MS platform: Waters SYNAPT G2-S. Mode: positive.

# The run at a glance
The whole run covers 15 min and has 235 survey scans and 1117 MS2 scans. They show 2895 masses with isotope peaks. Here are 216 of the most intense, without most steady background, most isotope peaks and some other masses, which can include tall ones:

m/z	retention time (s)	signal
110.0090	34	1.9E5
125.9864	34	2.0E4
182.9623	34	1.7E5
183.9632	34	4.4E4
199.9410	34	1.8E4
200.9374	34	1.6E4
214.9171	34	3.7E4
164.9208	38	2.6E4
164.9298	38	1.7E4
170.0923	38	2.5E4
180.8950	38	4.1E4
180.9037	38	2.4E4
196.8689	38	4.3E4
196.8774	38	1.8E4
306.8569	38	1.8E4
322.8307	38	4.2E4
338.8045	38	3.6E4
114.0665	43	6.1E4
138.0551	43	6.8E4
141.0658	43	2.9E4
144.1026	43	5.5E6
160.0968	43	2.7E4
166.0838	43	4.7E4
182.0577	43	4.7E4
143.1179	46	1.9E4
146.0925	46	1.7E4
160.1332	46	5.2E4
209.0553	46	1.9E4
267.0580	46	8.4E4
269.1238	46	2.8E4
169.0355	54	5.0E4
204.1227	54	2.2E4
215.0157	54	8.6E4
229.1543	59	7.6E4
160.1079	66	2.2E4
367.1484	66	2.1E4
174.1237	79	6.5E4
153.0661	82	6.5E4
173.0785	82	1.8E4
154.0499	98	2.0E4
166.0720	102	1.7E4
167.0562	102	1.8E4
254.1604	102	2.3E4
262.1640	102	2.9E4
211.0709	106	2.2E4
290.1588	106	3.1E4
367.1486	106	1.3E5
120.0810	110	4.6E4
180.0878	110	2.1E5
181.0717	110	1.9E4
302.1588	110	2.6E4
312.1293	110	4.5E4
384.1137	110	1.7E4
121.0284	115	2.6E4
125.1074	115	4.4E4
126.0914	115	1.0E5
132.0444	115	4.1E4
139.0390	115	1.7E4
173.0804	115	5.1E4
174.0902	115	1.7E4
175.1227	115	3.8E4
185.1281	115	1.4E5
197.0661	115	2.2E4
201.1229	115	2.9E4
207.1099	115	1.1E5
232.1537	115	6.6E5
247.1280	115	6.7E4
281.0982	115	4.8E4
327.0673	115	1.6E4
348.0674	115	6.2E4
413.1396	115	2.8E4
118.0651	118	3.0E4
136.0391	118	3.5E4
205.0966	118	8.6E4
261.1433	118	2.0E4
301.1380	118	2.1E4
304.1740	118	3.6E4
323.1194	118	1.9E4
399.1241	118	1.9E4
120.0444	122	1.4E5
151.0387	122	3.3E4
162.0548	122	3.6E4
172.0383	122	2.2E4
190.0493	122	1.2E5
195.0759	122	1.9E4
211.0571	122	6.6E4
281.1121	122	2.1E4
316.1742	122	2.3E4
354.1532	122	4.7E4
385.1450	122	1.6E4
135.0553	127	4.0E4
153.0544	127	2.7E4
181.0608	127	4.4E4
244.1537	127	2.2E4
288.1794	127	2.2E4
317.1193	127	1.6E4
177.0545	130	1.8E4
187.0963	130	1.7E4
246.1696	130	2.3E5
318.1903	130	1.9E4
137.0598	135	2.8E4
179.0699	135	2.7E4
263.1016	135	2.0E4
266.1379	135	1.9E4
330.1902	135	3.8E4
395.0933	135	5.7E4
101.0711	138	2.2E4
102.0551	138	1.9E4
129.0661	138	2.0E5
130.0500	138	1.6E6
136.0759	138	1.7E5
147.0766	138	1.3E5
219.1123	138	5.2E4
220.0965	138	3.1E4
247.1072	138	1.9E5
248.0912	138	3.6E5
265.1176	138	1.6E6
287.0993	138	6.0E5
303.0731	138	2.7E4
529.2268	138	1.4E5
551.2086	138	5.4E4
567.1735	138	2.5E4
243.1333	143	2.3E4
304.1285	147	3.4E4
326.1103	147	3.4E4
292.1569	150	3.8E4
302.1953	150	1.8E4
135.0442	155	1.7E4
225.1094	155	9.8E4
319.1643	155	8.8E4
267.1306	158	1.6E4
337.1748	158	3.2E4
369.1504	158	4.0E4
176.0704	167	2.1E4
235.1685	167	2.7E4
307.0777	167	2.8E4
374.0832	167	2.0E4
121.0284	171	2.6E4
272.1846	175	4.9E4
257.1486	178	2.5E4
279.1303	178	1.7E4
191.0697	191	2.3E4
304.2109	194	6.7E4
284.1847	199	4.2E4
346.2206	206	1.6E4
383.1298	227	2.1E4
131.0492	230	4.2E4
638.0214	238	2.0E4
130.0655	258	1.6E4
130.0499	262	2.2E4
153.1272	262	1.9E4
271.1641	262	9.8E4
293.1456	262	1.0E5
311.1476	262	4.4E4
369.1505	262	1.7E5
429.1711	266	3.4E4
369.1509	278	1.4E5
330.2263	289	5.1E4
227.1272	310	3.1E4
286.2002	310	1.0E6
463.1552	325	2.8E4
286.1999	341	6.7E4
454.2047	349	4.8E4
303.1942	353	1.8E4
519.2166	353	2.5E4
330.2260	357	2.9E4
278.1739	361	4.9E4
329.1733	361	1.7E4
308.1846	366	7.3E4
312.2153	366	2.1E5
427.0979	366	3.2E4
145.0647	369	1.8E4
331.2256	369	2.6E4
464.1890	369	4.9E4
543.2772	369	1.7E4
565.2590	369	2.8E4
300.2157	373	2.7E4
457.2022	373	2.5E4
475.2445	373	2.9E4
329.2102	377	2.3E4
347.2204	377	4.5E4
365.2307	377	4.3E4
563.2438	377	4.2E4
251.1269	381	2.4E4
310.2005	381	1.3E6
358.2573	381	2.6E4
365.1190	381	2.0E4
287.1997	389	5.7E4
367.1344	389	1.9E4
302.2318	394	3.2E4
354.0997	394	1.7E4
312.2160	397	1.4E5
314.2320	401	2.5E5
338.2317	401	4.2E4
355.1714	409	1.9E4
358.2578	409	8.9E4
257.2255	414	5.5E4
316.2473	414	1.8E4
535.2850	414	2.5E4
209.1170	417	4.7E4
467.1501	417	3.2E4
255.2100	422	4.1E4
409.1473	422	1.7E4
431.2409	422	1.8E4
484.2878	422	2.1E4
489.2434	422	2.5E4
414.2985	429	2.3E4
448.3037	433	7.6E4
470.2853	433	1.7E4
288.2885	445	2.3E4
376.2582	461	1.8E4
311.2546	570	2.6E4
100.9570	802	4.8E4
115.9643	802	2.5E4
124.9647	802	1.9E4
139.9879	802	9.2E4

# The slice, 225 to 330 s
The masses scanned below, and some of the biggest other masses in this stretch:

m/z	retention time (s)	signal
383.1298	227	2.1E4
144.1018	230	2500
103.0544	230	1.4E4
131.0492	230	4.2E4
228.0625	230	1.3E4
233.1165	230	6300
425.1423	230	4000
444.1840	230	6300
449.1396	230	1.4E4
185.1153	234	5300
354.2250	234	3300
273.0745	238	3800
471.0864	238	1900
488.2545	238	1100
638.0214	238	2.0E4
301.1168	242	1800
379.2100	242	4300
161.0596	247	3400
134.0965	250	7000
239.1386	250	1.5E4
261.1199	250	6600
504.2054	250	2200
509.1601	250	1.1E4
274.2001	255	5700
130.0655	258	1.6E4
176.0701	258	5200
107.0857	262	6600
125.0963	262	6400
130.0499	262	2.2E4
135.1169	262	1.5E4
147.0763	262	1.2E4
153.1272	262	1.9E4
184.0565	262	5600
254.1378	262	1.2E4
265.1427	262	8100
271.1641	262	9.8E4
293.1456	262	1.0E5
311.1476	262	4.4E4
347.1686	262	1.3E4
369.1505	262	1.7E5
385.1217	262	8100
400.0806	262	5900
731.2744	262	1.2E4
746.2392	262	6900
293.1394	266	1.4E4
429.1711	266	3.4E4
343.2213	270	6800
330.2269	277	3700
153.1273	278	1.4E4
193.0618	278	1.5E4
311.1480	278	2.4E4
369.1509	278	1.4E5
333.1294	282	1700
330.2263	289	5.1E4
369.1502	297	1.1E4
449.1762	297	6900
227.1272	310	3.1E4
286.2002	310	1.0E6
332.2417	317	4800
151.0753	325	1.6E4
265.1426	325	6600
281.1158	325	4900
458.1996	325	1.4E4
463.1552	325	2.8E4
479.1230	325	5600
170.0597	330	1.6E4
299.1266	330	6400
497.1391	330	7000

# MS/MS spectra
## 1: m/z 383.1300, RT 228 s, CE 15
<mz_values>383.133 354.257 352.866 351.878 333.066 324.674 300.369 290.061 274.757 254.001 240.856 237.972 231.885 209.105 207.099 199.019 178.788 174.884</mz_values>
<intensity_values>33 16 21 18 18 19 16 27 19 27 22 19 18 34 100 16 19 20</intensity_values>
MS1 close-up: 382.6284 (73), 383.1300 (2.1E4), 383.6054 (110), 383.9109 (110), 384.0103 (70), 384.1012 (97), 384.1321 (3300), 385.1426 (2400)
Tentative composition C16H24NaO9+. This scan alone may not settle the call. Much of the strong signal is not assigned to this ion.

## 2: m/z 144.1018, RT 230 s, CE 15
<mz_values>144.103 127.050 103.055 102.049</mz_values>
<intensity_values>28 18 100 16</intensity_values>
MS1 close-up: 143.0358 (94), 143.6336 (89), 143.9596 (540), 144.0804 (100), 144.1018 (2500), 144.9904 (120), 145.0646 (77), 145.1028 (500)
Tentative composition C7H14NO2+. Much of the strong signal is not assigned to this ion.

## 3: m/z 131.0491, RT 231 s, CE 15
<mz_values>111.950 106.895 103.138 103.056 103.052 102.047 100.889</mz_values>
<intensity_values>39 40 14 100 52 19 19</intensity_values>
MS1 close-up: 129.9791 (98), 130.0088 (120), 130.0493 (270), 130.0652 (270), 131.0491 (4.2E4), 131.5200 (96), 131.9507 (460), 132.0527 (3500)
Composition C9H7O+; not identified further. This scan alone may not settle the call.

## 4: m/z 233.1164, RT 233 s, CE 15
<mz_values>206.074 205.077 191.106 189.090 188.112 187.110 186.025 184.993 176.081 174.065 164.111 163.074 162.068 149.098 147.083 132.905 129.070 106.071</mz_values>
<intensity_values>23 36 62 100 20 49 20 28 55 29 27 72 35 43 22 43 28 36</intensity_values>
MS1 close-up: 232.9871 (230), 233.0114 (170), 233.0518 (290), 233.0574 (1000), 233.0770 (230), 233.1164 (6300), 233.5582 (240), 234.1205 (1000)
Composition C14H17O3+; not identified further. Much of the strong signal is not assigned to this ion.

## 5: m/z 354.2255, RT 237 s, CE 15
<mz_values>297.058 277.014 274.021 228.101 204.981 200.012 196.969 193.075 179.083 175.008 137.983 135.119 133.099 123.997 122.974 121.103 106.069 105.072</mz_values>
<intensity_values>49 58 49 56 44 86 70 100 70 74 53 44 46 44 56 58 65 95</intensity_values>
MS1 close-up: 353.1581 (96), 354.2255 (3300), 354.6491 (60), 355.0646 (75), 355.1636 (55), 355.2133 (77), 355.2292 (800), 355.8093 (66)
Tentative composition C19H32NO5+. This scan alone may not settle the call. Much of the strong signal is not assigned to this ion.

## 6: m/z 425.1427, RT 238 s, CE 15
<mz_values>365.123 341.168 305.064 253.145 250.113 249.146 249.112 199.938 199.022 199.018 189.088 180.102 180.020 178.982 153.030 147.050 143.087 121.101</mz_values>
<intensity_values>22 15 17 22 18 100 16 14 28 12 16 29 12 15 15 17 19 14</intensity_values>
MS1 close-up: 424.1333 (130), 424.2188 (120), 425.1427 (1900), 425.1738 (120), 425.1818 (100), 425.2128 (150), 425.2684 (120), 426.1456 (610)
Tentative composition C20H25O10+. This scan alone may not settle the call.

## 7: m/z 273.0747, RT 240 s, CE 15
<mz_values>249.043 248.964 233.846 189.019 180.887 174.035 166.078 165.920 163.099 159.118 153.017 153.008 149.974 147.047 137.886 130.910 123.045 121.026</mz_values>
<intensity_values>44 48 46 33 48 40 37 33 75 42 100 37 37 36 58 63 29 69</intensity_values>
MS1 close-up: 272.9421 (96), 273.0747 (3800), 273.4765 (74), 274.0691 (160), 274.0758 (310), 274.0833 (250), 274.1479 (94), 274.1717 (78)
Tentative composition C15H13O5+. This scan alone may not settle the call. Much of the strong signal is not assigned to this ion.

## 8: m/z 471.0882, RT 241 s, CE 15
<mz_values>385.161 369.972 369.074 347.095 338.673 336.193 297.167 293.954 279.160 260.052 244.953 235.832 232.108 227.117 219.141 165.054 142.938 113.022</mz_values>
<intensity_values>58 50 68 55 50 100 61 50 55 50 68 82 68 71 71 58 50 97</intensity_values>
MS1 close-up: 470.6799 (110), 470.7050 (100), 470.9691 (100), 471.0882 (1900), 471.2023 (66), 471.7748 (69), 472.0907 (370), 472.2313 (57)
Composition C21H20NaO11+; not identified further. This ion alone may not settle the call. Much of the strong signal is not assigned to this ion.

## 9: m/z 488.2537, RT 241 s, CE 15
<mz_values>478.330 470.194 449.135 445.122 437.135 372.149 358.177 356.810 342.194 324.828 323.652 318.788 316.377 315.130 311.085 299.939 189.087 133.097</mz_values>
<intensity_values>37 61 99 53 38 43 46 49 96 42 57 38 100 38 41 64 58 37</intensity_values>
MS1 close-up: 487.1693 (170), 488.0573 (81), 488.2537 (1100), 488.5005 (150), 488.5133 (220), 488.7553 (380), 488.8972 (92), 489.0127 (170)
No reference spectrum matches. No confident formula. Mass differences fit C6H10O4 to 342.194. The spectrum may be mixed.

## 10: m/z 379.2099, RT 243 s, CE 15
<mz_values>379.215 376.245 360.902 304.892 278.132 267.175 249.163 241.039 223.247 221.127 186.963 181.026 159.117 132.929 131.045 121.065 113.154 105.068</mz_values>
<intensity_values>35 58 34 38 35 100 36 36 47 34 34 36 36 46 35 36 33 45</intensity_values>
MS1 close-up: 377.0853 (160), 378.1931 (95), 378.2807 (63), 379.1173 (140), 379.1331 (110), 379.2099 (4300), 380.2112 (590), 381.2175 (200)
Tentative composition C21H31O6+. This scan alone may not settle the call. Much of the strong signal is not assigned to this ion.

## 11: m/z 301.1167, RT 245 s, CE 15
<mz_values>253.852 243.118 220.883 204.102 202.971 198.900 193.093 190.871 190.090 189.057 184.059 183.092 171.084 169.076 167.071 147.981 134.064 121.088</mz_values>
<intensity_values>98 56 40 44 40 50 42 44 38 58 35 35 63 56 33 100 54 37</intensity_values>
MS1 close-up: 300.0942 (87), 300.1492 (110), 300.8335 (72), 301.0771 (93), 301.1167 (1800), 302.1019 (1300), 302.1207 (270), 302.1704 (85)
Tentative composition C16H17N2O4+. This scan alone may not settle the call. Much of the strong signal is not assigned to this ion.

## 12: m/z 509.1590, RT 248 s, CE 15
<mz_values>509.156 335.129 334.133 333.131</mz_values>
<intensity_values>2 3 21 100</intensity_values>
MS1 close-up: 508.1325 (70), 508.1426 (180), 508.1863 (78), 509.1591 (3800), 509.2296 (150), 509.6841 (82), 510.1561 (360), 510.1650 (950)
Tentative composition C22H30NaO12+.
Peak assignments:
- 333.131 C16H22NaO6+

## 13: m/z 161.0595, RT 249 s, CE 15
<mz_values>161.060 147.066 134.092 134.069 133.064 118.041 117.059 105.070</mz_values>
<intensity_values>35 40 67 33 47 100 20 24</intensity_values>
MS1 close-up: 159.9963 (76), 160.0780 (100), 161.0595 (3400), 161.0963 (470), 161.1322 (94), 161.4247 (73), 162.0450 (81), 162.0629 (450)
Composition C10H9O2+; not identified further.
Peak assignments:
- 105.070 C8H9+ (C2O2 lost)
- 133.064 C9H9O+ (CO lost)
- 161.060 precursor
Possible structures for C10H8O2 [M+H]+ (probability):
- 0.13 4-methyl-1-benzofuran-3-carbaldehyde, Cc1cccc2occ(C=O)c12
- 0.05 Viburtinal, Cc1cocc2c(C=O)ccc1-2
- 0.04 4-methoxy-1aH-indeno[1,2-b]oxirene, COc1ccc2c(c1)C=C1OC12
- 0.78 something else

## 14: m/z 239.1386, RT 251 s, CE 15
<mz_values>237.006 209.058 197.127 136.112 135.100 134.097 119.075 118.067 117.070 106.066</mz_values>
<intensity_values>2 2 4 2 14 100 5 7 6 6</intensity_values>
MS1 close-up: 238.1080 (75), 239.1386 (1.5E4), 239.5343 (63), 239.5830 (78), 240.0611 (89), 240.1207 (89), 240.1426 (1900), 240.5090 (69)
Likely formula C12H18N2O3 ([M+H]+, ion C12H19N2O3+). This scan alone may not settle the call.
Peak assignments:
- 106.066 C7H8N+
- 117.070 C9H9+
- 134.097 C9H12N+

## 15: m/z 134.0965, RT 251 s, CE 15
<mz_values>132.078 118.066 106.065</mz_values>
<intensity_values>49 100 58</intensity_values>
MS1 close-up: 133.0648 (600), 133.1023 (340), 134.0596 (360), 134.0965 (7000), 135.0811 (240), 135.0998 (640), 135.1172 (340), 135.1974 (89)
Comes out with scan 14, which has this ion among its fragments, so it may be a piece broken off in the ion source. From this scan alone: Likely formula C9H11N ([M+H]+, ion C9H12N+).
Peak assignments:
- 106.065 C7H8N+ (C2H4 lost)
- 118.066 C8H8N+ (CH4 lost)
Possible structures for C9H11N [M+H]+ (probability):
- 0.16 1,2,3,4-Tetrahydroquinoline, c1ccc2c(c1)CCCN2
- 0.10 2-Methylindoline, CC1Cc2ccccc2N1
- 0.03 7-methyl-6,7-dihydro-5H-cyclopenta[c]pyridine, CC1CCc2ccncc21
- 0.71 something else

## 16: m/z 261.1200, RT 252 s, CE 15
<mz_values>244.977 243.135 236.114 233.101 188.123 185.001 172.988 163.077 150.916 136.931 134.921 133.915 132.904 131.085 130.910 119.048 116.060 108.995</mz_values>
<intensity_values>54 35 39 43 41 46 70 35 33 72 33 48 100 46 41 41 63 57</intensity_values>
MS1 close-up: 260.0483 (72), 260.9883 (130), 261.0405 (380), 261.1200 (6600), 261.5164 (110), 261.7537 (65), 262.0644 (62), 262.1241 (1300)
Comes out with scan 14, and together they fit one molecule, C12H18N2O3, as [M+H]+ there and [M+Na]+ here. The ion is then C12H18N2NaO3+.

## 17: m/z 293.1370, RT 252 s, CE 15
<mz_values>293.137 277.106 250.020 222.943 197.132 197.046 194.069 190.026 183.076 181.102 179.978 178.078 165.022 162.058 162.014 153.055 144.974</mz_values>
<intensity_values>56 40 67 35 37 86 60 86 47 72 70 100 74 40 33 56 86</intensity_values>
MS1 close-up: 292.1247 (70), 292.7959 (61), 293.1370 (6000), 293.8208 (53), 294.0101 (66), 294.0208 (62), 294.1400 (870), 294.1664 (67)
Tentative composition C16H21O5+. This scan alone may not settle the call.

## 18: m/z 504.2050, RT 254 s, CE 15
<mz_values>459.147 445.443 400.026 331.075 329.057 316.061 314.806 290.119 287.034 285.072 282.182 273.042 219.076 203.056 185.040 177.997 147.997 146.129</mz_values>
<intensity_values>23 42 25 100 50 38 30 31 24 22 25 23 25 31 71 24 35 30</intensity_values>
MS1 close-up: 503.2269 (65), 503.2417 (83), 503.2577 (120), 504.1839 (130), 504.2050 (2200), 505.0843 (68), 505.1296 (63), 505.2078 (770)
Composition C22H34NO12+; not identified further. This scan alone may not settle the call.
Peak assignments:
- 177.997 C4H4NO7+
- 203.056 C8H11O6+
- 459.147 C20H27O12+ (C2H7N lost)

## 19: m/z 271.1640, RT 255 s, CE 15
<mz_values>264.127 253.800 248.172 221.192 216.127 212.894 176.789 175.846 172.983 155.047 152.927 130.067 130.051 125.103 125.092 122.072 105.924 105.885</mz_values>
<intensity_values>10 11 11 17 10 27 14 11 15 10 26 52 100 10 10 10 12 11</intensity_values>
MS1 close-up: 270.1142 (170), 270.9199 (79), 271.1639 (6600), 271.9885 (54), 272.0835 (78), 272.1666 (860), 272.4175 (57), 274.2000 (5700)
Tentative composition C13H23N2O4+. This scan alone may not settle the call. Much of the strong signal is not assigned to this ion.

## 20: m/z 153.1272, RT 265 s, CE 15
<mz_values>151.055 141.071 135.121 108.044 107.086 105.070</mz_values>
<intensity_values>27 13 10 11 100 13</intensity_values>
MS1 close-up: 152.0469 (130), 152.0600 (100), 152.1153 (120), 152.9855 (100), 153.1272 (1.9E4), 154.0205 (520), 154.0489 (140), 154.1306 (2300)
[M+H]+ of C10H16O; best candidate, uncertain: Myrtenol, CC1(C)C2CC=C(CO)C1C2.
Peak assignments:
- 105.070 C8H9+
- 107.086 C8H11+ (C2H6O lost)
Possible structures for C10H16O [M+H]+ (probability):
- 0.52 Myrtenol, CC1(C)C2CC=C(CO)C1C2
- 0.06 Pulegone, CC(C)=C1CCC(C)CC1=O
- 0.42 something else

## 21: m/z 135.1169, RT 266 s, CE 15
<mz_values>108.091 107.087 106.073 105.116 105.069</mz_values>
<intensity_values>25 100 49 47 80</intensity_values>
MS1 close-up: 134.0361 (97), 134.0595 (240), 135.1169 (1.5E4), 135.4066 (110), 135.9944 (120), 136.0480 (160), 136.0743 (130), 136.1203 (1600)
Elutes with scan 20, and the two masses fit one molecule, C10H16O, as [M+H]+ there and [M+H-H2O]+ here. So this ion is probably C10H15+.
Peak assignments:
- 105.069 C8H9+ (C2H6 lost)
- 107.087 C8H11+ (C2H4 lost)

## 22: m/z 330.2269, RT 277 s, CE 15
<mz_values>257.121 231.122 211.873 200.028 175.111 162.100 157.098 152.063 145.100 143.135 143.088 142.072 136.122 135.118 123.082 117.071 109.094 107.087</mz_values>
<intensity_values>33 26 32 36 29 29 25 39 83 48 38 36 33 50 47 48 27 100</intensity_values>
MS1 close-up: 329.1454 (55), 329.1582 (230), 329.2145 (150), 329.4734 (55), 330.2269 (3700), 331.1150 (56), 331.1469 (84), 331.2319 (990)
Tentative composition C17H32NO5+. Much of the strong signal is not assigned to this ion.

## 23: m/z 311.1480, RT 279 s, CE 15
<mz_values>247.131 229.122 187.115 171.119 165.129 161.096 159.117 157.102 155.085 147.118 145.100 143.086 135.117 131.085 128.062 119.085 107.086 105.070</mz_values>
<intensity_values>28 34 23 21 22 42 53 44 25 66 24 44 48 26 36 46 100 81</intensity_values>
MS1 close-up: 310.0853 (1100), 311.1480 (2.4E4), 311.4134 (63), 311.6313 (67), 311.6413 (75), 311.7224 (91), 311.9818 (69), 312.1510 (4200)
Likely formula C16H22O6 ([M+H]+, ion C16H23O6+).
Peak assignments:
- 105.070 C8H9+
- 107.086 C8H11+
- 119.085 C9H11+
- 131.085 C10H11+
- 135.117 C10H15+
- 143.086 C11H11+
- 145.100 C11H13+
- 155.085 C12H11+
- 157.102 C12H13+
- 159.117 C12H15+
- 161.096 C11H13O+
- 229.122 C15H17O2+
- 247.131 C15H19O3+ (CH2O2 + H2O lost)

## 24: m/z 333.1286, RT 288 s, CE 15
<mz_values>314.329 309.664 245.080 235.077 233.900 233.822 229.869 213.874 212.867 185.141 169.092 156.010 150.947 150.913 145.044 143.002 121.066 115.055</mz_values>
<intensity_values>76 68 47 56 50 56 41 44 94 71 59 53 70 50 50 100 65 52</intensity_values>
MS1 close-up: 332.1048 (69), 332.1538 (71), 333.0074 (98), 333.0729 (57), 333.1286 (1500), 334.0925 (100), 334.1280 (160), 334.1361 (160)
Comes out with scan 23, and the two masses fit one molecule, C16H22O6, as [M+H]+ there and [M+Na]+ here. That would make the ion C16H22NaO6+.

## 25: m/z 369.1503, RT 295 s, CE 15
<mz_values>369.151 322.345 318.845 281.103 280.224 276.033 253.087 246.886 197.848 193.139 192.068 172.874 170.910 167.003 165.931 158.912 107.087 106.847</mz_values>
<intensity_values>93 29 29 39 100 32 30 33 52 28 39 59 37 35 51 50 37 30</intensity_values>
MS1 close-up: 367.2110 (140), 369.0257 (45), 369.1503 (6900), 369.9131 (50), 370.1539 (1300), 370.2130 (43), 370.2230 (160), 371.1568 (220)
Tentative composition C16H26NaO8+. This scan alone may not settle the call. Much of the strong signal is not assigned to this ion.

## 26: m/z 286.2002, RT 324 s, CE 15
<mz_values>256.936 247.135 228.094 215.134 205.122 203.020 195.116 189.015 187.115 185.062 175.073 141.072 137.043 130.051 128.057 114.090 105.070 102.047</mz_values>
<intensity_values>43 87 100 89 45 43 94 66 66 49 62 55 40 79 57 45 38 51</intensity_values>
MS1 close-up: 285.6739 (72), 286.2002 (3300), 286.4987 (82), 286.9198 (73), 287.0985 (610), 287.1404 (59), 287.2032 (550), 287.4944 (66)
Composition C15H28NO4+; not identified further. This scan alone may not settle the call. Much of the strong signal is not assigned to this ion.

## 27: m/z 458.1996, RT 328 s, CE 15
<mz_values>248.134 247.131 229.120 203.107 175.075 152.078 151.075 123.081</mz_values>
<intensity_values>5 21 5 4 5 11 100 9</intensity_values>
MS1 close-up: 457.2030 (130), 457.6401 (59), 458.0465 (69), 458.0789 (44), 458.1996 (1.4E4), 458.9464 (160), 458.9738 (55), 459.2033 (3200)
Likely formula C21H28O10 ([M+NH4]+, ion C21H32NO10+). Class: Organooxygen compounds.
Peak assignments:
- 123.081 C8H11O+
- 151.075 C9H11O2+
- 175.075 C11H11O2+
- 247.131 C15H19O3+
Possible structures for C21H28O10 [M+NH4]+ (probability):
- 0.45 gamma-CEHC glucuronide, Cc1c(OC2OC(C(=O)O)C(O)C(O)C2O)cc2c(c1C)OC(C)(CCC(=O)O)CC2
- 0.55 something else

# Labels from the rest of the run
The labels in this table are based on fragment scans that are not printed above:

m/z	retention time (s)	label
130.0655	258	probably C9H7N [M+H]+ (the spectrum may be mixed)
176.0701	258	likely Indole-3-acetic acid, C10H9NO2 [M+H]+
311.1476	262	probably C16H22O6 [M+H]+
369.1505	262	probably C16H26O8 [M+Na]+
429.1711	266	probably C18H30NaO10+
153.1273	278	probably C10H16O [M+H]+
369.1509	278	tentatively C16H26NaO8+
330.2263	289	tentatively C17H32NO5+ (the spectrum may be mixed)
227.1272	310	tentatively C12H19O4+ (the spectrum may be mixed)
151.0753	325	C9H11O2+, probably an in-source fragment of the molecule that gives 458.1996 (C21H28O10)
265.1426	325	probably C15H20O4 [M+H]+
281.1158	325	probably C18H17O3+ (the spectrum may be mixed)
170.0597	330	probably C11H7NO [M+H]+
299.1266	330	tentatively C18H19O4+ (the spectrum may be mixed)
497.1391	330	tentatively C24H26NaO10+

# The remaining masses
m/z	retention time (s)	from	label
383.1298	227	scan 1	tentatively C16H24NaO9+ (the spectrum may be mixed)
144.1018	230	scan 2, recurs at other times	tentatively C7H14NO2+ (the spectrum may be mixed) (perhaps background, or a peak's tail)
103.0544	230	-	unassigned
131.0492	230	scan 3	probably C9H7O+
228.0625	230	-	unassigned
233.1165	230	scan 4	probably C14H17O3+ (the spectrum may be mixed)
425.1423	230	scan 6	tentatively C20H25O10+
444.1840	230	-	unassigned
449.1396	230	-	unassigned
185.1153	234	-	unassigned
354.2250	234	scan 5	tentatively C19H32NO5+ (the spectrum may be mixed)
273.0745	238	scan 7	tentatively C15H13O5+ (the spectrum may be mixed)
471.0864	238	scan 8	probably C21H20NaO11+ (the spectrum may be mixed)
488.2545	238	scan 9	unassigned
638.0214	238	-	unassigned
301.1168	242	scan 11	tentatively C16H17N2O4+ (the spectrum may be mixed)
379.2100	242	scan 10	tentatively C21H31O6+ (the spectrum may be mixed)
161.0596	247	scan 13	C10H9O2+
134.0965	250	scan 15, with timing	C9H12N+, probably an in-source fragment of the molecule that gives 239.1386 (C12H18N2O3)
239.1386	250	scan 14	probably C12H18N2O3 [M+H]+
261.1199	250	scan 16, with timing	probably [M+Na]+ of the molecule that gives 239.1386 (C12H18N2O3)
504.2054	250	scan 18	probably C22H34NO12+
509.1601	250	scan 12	tentatively C22H30NaO12+
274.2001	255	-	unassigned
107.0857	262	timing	probably an in-source fragment of the molecule that gives 153.1272 (tentatively Myrtenol)
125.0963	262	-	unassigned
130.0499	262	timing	probably an in-source fragment of the molecule that gives 271.1641 (tentatively C13H23N2O4+)
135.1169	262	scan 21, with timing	probably [M+H-H2O]+ of the molecule that gives 153.1272 (tentatively Myrtenol)
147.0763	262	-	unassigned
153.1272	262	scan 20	tentatively Myrtenol, C10H16O [M+H]+
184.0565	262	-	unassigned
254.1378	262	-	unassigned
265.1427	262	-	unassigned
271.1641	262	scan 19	tentatively C13H23N2O4+ (the spectrum may be mixed)
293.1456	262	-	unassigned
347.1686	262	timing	probably [M+H]+ of the molecule that gives 369.1505 (C16H26O8)
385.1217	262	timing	probably [M+K]+ of the molecule that gives 369.1505 (C16H26O8)
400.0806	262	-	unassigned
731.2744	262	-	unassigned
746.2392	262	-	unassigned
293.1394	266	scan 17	tentatively C16H21O5+
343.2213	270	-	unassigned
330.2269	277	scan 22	tentatively C17H32NO5+ (the spectrum may be mixed)
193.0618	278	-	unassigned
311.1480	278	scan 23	probably C16H22O6 [M+H]+
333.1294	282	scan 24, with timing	probably [M+Na]+ of the molecule that gives 311.1480 (C16H22O6)
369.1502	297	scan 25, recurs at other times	tentatively C16H26NaO8+ (the spectrum may be mixed) (perhaps background, or a peak's tail)
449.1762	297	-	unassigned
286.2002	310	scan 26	probably C15H28NO4+ (the spectrum may be mixed)
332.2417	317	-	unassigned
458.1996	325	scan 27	probably C21H28O10 [M+NH4]+
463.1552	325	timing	probably [M+Na]+ of the molecule that gives 458.1996 (C21H28O10)
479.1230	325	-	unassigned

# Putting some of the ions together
- At 250 s, 3 masses probably come from one molecule, C12H18N2O3: 239.1386 [M+H]+, 261.1199 [M+Na]+ and 134.0965 fragment.
- At 262 s, 3 masses probably come from one molecule, tentatively Myrtenol (C10H16O): 153.1272 [M+H]+, 135.1169 [M+H-H2O]+ and 107.0857 fragment.
- At 262 s, 3 masses probably come from one molecule, C16H26O8: 369.1505 [M+Na]+, 347.1686 [M+H]+ and 385.1217 [M+K]+.
- At 278 s, 2 masses probably come from one molecule, C16H22O6: 311.1480 [M+H]+ and 333.1294 [M+Na]+.
- At 325 s, 3 masses probably come from one molecule, C21H28O10: 458.1996 [M+NH4]+, 463.1552 [M+Na]+ and 151.0753 fragment.